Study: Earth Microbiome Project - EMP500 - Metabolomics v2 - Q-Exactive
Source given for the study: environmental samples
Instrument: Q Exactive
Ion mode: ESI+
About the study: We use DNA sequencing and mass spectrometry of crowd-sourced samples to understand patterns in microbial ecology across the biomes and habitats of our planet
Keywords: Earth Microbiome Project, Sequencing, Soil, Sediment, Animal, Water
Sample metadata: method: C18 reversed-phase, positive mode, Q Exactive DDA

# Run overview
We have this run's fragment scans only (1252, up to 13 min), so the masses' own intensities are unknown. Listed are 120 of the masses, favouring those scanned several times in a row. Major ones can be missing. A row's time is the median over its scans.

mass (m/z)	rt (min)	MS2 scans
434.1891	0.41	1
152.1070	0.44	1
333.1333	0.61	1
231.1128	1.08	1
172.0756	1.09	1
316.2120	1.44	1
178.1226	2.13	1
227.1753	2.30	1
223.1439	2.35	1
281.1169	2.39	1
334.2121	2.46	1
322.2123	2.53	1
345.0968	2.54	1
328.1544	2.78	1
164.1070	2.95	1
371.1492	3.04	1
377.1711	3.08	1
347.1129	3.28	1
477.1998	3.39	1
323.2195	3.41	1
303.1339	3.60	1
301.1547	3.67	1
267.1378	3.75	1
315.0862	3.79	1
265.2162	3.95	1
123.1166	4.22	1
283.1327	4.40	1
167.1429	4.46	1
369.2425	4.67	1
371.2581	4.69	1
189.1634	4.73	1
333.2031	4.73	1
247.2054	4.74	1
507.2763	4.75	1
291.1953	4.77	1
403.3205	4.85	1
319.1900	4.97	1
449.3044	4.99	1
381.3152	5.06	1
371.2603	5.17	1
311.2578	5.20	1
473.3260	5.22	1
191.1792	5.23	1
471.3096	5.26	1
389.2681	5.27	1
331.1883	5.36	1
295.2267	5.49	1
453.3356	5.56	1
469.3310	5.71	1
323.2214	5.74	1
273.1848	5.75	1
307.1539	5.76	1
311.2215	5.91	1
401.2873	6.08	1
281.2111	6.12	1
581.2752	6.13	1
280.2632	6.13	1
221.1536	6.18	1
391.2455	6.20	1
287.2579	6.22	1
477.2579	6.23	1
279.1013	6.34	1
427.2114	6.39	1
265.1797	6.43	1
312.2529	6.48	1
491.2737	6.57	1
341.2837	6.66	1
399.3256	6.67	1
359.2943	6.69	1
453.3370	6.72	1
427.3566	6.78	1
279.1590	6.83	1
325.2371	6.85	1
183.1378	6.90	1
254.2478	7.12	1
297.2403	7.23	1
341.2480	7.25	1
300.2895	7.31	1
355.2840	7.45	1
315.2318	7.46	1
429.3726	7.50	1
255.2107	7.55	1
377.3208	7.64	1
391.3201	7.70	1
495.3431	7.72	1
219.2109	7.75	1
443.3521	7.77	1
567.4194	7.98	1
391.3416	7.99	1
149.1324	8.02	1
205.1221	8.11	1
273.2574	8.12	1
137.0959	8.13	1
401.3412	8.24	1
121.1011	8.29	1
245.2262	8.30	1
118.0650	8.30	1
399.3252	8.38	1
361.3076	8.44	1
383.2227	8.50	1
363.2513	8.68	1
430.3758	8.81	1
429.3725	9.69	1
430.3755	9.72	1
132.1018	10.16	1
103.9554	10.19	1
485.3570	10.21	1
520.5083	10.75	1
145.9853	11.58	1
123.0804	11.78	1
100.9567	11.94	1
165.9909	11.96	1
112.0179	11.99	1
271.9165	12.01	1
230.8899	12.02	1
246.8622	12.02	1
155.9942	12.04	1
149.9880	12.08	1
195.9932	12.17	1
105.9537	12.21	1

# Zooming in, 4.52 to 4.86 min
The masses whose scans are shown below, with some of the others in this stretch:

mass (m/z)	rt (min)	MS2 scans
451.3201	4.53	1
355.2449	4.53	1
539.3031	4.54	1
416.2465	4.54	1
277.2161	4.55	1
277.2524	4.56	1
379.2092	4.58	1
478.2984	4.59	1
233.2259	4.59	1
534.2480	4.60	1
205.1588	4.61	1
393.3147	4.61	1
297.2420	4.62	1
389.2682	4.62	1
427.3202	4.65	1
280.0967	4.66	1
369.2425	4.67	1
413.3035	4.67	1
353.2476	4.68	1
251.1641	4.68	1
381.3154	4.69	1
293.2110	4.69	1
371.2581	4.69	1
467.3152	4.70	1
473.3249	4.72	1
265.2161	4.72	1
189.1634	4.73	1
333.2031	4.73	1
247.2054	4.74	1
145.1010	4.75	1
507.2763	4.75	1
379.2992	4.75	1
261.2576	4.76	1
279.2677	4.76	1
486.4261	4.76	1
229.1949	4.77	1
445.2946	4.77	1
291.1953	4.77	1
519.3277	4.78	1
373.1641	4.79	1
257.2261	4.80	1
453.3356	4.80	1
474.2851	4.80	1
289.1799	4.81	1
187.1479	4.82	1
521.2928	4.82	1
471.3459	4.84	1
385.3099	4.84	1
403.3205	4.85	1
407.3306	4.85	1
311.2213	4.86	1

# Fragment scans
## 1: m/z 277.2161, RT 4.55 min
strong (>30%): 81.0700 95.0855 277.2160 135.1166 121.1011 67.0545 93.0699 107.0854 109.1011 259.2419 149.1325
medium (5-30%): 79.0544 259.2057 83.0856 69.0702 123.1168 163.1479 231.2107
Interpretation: Composition C18H29O2+; not identified further. Confidence 1.00. Class: Fatty Acyls.
Peak assignments:
m/z 67.0545 C5H7+
m/z 69.0702 C5H9+
m/z 79.0544 C6H7+
m/z 81.0700 C6H9+
m/z 83.0856 C6H11+
m/z 93.0699 C7H9+
m/z 95.0855 C7H11+
m/z 107.0854 C8H11+
m/z 109.1011 C8H13+
m/z 123.1168 C9H15+
m/z 149.1325 C11H17+
m/z 163.1479 C12H19+
m/z 231.2107 C17H27+
m/z 259.2057 C18H27O+
m/z 277.2160 C18H29O2+ (precursor)

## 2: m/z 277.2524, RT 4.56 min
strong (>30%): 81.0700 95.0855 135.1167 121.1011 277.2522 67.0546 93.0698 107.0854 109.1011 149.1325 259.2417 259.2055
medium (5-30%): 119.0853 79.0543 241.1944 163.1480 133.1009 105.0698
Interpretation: Composition C19H33O+; not identified further. Confidence 1.00.
Peak assignments:
m/z 67.0546 C5H7+
m/z 79.0543 C6H7+
m/z 81.0700 C6H9+
m/z 93.0698 C7H9+
m/z 95.0855 C7H11+
m/z 105.0698 C8H9+
m/z 107.0854 C8H11+
m/z 109.1011 C8H13+
m/z 119.0853 C9H11+
m/z 149.1325 C11H17+
m/z 163.1480 C12H19+
m/z 259.2417 C19H31+
m/z 277.2522 C19H33O+ (precursor)

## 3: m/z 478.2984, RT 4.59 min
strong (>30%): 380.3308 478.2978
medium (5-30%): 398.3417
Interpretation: Ion formula probably C27H44NO4S+. Confidence 0.86.
Peak assignments:
m/z 380.3308 C27H42N+
m/z 398.3417 C27H44NO+
m/z 478.2978 C27H44NO4S+ (precursor)

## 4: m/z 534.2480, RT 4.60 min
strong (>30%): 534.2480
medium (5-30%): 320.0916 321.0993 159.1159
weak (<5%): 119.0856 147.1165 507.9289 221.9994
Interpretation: Fragments with one fitting formula: 119.0856 C9H11+. Candidate ion formulas, none certain: C23H40N3O9S+ 0.34.

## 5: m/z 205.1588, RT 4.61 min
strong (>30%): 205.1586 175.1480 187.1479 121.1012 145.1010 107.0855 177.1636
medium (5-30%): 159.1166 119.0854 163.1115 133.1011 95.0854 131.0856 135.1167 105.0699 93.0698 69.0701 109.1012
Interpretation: Composition C14H21O+; not identified further. Confidence 1.00.
Peak assignments:
m/z 69.0701 C5H9+
m/z 93.0698 C7H9+
m/z 95.0854 C7H11+
m/z 105.0699 C8H9+
m/z 107.0855 C8H11+
m/z 109.1012 C8H13+
m/z 119.0854 C9H11+
m/z 131.0856 C10H11+
m/z 159.1166 C12H15+
m/z 163.1115 C11H15O+
m/z 175.1480 C13H19+
m/z 177.1636 C13H21+
m/z 187.1479 C14H19+
m/z 205.1586 C14H21O+ (precursor)

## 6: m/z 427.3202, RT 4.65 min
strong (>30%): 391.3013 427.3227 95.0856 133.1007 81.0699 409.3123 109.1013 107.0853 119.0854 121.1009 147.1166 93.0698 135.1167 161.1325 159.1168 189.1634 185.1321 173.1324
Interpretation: Ion formula probably C28H43O3+. Confidence 0.76.
Peak assignments:
m/z 81.0699 C6H9+
m/z 93.0698 C7H9+
m/z 95.0856 C7H11+
m/z 107.0853 C8H11+
m/z 109.1013 C8H13+
m/z 119.0854 C9H11+
m/z 159.1168 C12H15+
m/z 161.1325 C12H17+
m/z 173.1324 C13H17+
m/z 185.1321 C14H17+
m/z 189.1634 C14H21+
m/z 427.3227 C28H43O3+ (precursor)

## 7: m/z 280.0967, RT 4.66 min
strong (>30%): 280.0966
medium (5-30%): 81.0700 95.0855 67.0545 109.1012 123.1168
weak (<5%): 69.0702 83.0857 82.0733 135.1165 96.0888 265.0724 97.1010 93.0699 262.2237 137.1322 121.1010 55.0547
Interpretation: Candidate ion formulas, none certain: C17H14NO3+ 0.87. The first would be C17H13NO3 as [M+H]+. Assuming C17H14NO3+: fragments: 93.0699 C7H9+, 67.0545 C5H7+, 55.0547 C4H7+.

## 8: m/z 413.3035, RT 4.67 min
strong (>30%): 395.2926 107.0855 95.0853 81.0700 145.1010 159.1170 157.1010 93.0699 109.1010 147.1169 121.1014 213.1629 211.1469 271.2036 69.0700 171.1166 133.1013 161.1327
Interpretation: Composition C27H41O3+; not identified further. Confidence 1.00.
Peak assignments:
m/z 69.0700 C5H9+
m/z 81.0700 C6H9+
m/z 93.0699 C7H9+
m/z 95.0853 C7H11+
m/z 107.0855 C8H11+
m/z 109.1010 C8H13+
m/z 157.1010 C12H13+
m/z 159.1170 C12H15+
m/z 161.1327 C12H17+
m/z 171.1166 C13H15+
m/z 213.1629 C16H21+

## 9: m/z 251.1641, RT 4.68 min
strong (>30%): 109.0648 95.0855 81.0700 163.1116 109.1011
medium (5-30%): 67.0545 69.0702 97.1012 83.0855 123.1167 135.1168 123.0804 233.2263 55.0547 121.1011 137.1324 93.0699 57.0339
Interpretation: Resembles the [M+H-H2O]+ spectrum of FA 18:3;O2 (m/z 293.2111); the precursor differs by -C3H6. 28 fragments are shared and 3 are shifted. Ion formula C15H23O3+. The link is tentative.
Peak assignments:
m/z 55.0547 C4H7+
m/z 57.0339 C3H5O+
m/z 67.0545 C5H7+
m/z 69.0702 C5H9+
m/z 81.0700 C6H9+
m/z 83.0855 C6H11+
m/z 93.0699 C7H9+
m/z 95.0855 C7H11+
m/z 97.1012 C7H13+
m/z 109.0648 C7H9O+
m/z 109.1011 C8H13+
m/z 123.0804 C8H11O+
m/z 123.1167 C9H15+
m/z 163.1116 C11H15O+

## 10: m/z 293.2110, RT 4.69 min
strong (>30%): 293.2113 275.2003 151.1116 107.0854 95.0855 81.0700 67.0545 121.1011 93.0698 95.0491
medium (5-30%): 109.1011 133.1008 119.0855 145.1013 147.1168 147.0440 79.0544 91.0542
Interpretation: A weak lead: FA 18:4;O, C18H28O3, [M+H]+. Confidence 0.58.
Peak assignments:
m/z 67.0545 C5H7+
m/z 79.0544 C6H7+
m/z 81.0700 C6H9+
m/z 91.0542 C7H7+
m/z 93.0698 C7H9+
m/z 95.0491 C6H7O+
m/z 95.0855 C7H11+
m/z 107.0854 C8H11+
m/z 109.1011 C8H13+
m/z 119.0855 C9H11+
m/z 147.0440 C9H7O2+
m/z 151.1116 C10H15O+
m/z 275.2003 C18H27O2+
m/z 293.2113 C18H29O3+ (precursor)

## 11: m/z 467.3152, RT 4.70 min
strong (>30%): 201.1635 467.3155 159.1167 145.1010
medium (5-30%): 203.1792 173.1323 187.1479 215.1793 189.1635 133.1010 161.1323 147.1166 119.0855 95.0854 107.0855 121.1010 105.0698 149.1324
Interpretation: Level 3: related to the [M+H-H2O]+ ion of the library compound, C=C(C)C1CCC2(C(=O)O)CCC3(C)C(CCC4C5(C)CCC(=O)C(C)(C)C5C(O)CC43C)C12, with +O -H2 (+13.9793 Da). 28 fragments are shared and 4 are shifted. That gives C30H43O4+. The formula is firmer than the structure.
Peak assignments:
m/z 105.0698 C8H9+
m/z 107.0855 C8H11+
m/z 119.0855 C9H11+
m/z 149.1324 C11H17+
m/z 159.1167 C12H15+
m/z 161.1323 C12H17+
m/z 173.1323 C13H17+
m/z 187.1479 C14H19+
m/z 189.1635 C14H21+
m/z 201.1635 C15H21+
m/z 203.1792 C15H23+
m/z 215.1793 C16H23+
m/z 467.3155 C30H43O4+ (precursor)

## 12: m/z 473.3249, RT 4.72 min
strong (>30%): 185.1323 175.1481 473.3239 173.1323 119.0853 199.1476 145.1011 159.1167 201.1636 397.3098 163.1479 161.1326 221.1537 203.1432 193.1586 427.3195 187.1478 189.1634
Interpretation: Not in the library, but it fragments like a known compound (C=C(C)C1CCC2(C(=O)O)CCC3(C)C(CCC4C5(C)CCC(=O)C(C)(C)C5C(O)CC43C)C12) offset by +1.9793 = +O -CH2. 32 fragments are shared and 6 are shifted. Likely C29H44O5, observed as [M+H]+. Treat the relationship as a lead only.
Peak assignments:
m/z 119.0853 C9H11+
m/z 159.1167 C12H15+
m/z 161.1326 C12H17+
m/z 163.1479 C12H19+
m/z 173.1323 C13H17+
m/z 175.1481 C13H19+
m/z 185.1323 C14H17+
m/z 187.1478 C14H19+
m/z 189.1634 C14H21+
m/z 193.1586 C13H21O+
m/z 199.1476 C15H19+
m/z 201.1636 C15H21+
m/z 203.1432 C14H19O+
m/z 221.1537 C14H21O2+
m/z 473.3239 C29H45O5+ (precursor)

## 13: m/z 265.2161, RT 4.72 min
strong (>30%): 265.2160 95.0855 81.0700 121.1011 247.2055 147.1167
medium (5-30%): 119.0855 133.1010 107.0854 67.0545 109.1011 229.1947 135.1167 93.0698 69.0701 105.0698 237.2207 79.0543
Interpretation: Composition C17H29O2+; not identified further. Confidence 1.00.
Peak assignments:
m/z 67.0545 C5H7+
m/z 69.0701 C5H9+
m/z 79.0543 C6H7+
m/z 81.0700 C6H9+
m/z 93.0698 C7H9+
m/z 95.0855 C7H11+
m/z 105.0698 C8H9+
m/z 107.0854 C8H11+
m/z 109.1011 C8H13+
m/z 119.0855 C9H11+
m/z 229.1947 C17H25+
m/z 237.2207 C16H29O+
m/z 247.2055 C17H27O+
m/z 265.2160 C17H29O2+ (precursor)

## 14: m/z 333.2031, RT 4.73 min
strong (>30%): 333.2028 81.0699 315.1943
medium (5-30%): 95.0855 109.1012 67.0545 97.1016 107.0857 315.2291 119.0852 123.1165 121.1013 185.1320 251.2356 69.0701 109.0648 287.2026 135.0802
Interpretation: Ion formula probably C18H30NaO4+. This scan alone may not settle the call. Confidence 0.85.
Peak assignments:
m/z 67.0545 C5H7+
m/z 69.0701 C5H9+
m/z 81.0699 C6H9+
m/z 95.0855 C7H11+
m/z 97.1016 C7H13+
m/z 107.0857 C8H11+
m/z 109.0648 C7H9O+
m/z 109.1012 C8H13+
m/z 119.0852 C9H11+
m/z 123.1165 C9H15+
m/z 135.0802 C9H11O+
m/z 333.2028 C18H30NaO4+ (precursor)

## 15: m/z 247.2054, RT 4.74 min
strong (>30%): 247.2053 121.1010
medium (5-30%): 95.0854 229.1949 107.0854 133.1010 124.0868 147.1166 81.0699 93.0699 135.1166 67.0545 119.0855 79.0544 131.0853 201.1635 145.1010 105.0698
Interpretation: Composition C17H27O+; not identified further. Confidence 1.00.
Peak assignments:
m/z 67.0545 C5H7+
m/z 79.0544 C6H7+
m/z 81.0699 C6H9+
m/z 93.0699 C7H9+
m/z 95.0854 C7H11+
m/z 105.0698 C8H9+
m/z 107.0854 C8H11+
m/z 119.0855 C9H11+
m/z 131.0853 C10H11+
m/z 201.1635 C15H21+
m/z 229.1949 C17H25+
m/z 247.2053 C17H27O+ (precursor)

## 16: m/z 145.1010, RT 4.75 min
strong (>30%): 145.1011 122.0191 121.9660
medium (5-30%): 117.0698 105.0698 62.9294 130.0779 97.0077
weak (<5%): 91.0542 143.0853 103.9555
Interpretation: Composition C11H13+; not identified further. This scan alone may not settle the call.

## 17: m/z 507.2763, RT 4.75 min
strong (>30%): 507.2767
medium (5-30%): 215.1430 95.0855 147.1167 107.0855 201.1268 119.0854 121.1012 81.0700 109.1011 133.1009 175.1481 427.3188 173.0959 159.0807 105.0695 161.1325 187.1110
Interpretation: Ion formula probably C32H35N4O2+. This scan alone may not settle the call. Confidence 0.59.
Peak assignments:
m/z 81.0700 C6H9+
m/z 95.0855 C7H11+
m/z 105.0695 C8H9+
m/z 107.0855 C8H11+
m/z 109.1011 C8H13+
m/z 119.0854 C9H11+
m/z 159.0807 C11H11O+
m/z 161.1325 C12H17+
m/z 173.0959 C12H13O+
m/z 175.1481 C13H19+
m/z 187.1110 C13H15O+
m/z 201.1268 C14H17O+
m/z 215.1430 C15H19O+
m/z 507.2767 C32H35N4O2+ (precursor)

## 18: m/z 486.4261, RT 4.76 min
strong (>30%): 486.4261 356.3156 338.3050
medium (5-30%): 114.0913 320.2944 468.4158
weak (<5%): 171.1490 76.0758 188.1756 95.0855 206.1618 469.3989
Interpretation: Formula only (level 4): C27H55N3O4, [M+H]+.
Peak assignments:
m/z 76.0758 C3H10NO+
m/z 95.0855 C7H11+
m/z 114.0913 C6H12NO+
m/z 171.1490 C9H19N2O+
m/z 188.1756 C9H22N3O+
m/z 338.3050 C21H40NO2+
m/z 356.3156 C21H42NO3+
m/z 468.4158 C27H54N3O3+
m/z 469.3989 C27H53N2O4+
m/z 486.4261 C27H56N3O4+ (precursor)

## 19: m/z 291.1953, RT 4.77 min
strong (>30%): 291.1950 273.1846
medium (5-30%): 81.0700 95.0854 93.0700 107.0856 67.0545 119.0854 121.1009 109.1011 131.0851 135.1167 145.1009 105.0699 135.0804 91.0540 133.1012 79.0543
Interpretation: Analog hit: FA 18:2;O3 | [M+H-2H2O]+ | delta -2.0157 | -H2. 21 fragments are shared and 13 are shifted. Ion formula C18H27O3+. Treat the relationship as a lead only.
Peak assignments:
m/z 67.0545 C5H7+
m/z 79.0543 C6H7+
m/z 81.0700 C6H9+
m/z 91.0540 C7H7+
m/z 93.0700 C7H9+
m/z 95.0854 C7H11+
m/z 105.0699 C8H9+
m/z 107.0856 C8H11+
m/z 109.1011 C8H13+
m/z 119.0854 C9H11+
m/z 131.0851 C10H11+
m/z 135.0804 C9H11O+
m/z 273.1846 C18H25O2+
m/z 291.1950 C18H27O3+ (precursor)

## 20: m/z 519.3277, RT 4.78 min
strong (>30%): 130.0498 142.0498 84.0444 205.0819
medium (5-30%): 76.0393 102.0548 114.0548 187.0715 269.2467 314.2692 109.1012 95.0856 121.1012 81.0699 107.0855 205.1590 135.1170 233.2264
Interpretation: Ion formula probably C25H47N2O9+. Confidence 0.76.
Peak assignments:
m/z 76.0393 C2H6NO2+
m/z 81.0699 C6H9+
m/z 84.0444 C4H6NO+
m/z 95.0856 C7H11+
m/z 102.0548 C4H8NO2+
m/z 107.0855 C8H11+
m/z 109.1012 C8H13+
m/z 114.0548 C5H8NO2+
m/z 130.0498 C5H8NO3+
m/z 142.0498 C6H8NO3+
m/z 187.0715 C7H11N2O4+
m/z 205.0819 C7H13N2O5+
m/z 205.1590 C14H21O+
m/z 233.2264 C17H29+
m/z 269.2467 C17H33O2+
m/z 314.2692 C18H36NO3+

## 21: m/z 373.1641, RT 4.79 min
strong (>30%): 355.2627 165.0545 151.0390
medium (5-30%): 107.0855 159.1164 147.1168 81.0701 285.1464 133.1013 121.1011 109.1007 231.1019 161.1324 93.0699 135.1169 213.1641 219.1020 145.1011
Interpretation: Ion formula probably C21H25O6+. Confidence 0.85.
Peak assignments:
m/z 81.0701 C6H9+
m/z 93.0699 C7H9+
m/z 107.0855 C8H11+
m/z 109.1007 C8H13+
m/z 151.0390 C8H7O3+
m/z 159.1164 C12H15+
m/z 161.1324 C12H17+
m/z 165.0545 C9H9O3+
m/z 213.1641 C16H21+
m/z 219.1020 C13H15O3+
m/z 231.1019 C14H15O3+

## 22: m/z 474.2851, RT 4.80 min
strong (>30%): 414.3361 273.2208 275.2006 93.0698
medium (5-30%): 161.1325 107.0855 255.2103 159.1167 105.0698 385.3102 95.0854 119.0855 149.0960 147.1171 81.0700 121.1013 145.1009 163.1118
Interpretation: Ion formula probably C27H40NO6+. Confidence 0.52.
Peak assignments:
m/z 81.0700 C6H9+
m/z 93.0698 C7H9+
m/z 95.0854 C7H11+
m/z 105.0698 C8H9+
m/z 107.0855 C8H11+
m/z 119.0855 C9H11+
m/z 149.0960 C10H13O+
m/z 159.1167 C12H15+
m/z 161.1325 C12H17+
m/z 163.1118 C11H15O+
m/z 255.2103 C19H27+
m/z 273.2208 C19H29O+
m/z 275.2006 C18H27O2+

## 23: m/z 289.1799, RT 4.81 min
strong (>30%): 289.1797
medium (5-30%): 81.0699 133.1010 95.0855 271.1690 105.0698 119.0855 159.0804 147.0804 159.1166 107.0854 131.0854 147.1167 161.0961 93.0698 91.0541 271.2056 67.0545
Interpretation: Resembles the [M+H-H2O]+ spectrum of FA 18:4+1O (CCC=CCC1C(=O)C=CC1CCCCCCCC(=O)O, m/z 275.2006); the precursor differs by +O -H2. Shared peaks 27, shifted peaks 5. That gives C18H25O3+. The link is tentative.
Peak assignments:
m/z 81.0699 C6H9+
m/z 91.0541 C7H7+
m/z 93.0698 C7H9+
m/z 95.0855 C7H11+
m/z 105.0698 C8H9+
m/z 107.0854 C8H11+
m/z 119.0855 C9H11+
m/z 131.0854 C10H11+
m/z 147.0804 C10H11O+
m/z 159.0804 C11H11O+
m/z 159.1166 C12H15+
m/z 161.0961 C11H13O+
m/z 271.1690 C18H23O2+
m/z 289.1797 C18H25O3+ (precursor)

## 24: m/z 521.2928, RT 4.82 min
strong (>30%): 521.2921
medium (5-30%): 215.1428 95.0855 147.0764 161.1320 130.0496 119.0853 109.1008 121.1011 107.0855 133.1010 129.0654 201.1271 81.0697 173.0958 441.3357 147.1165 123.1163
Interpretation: Mass differences fit SO3 to 441.3357. Fragments with one fitting formula: 161.1320 C12H17+, 147.0764 C5H11N2O3+, 130.0496 C5H8NO3+, 129.0654 C5H9N2O2+, 123.1163 C9H15+, 119.0853 C9H11+, 109.1008 C8H13+, 107.0855 C8H11+, 95.0855 C7H11+, 81.0697 C6H9+. Candidate ion formulas, none certain: C21H41N6O9+ 0.20.

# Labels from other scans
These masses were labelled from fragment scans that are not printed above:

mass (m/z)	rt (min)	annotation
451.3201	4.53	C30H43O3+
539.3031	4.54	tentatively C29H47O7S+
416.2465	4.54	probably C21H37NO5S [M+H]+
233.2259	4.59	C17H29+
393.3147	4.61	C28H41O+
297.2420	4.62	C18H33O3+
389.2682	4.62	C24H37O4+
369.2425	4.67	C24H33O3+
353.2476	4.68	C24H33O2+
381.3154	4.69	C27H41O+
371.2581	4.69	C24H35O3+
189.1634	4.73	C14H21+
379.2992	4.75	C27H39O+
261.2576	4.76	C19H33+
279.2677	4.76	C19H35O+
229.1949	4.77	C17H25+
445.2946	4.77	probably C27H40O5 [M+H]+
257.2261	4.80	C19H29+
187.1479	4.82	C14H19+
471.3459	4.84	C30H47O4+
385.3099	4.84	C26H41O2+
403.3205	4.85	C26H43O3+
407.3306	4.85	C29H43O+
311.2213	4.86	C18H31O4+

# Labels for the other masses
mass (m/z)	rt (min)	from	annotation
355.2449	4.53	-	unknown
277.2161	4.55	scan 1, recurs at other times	C18H29O2+ (perhaps background, or a peak's tail)
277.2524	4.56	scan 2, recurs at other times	C19H33O+ (perhaps background, or a peak's tail)
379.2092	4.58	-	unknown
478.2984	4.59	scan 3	tentatively C27H44NO4S+
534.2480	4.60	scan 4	unknown
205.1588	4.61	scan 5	C14H21O+
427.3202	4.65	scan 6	tentatively C28H43O3+
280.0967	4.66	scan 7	unknown
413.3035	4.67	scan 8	C27H41O3+
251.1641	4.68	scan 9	C15H23O3+
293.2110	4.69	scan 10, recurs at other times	tentatively FA 18:4;O, C18H28O3 [M+H]+ (perhaps background, or a peak's tail)
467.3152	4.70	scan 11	C30H43O4+
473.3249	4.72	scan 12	probably C29H44O5 [M+H]+
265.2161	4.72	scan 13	C17H29O2+
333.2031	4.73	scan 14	tentatively C18H30NaO4+
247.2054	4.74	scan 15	C17H27O+
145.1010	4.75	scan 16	probably C11H13+
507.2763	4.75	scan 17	tentatively C32H35N4O2+
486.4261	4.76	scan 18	probably C27H55N3O4 [M+H]+
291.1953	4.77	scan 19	C18H27O3+
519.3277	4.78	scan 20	tentatively C25H47N2O9+
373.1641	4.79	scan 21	tentatively C21H25O6+
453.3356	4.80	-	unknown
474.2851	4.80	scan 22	tentatively C27H40NO6+
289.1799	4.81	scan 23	C18H25O3+
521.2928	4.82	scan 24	unknown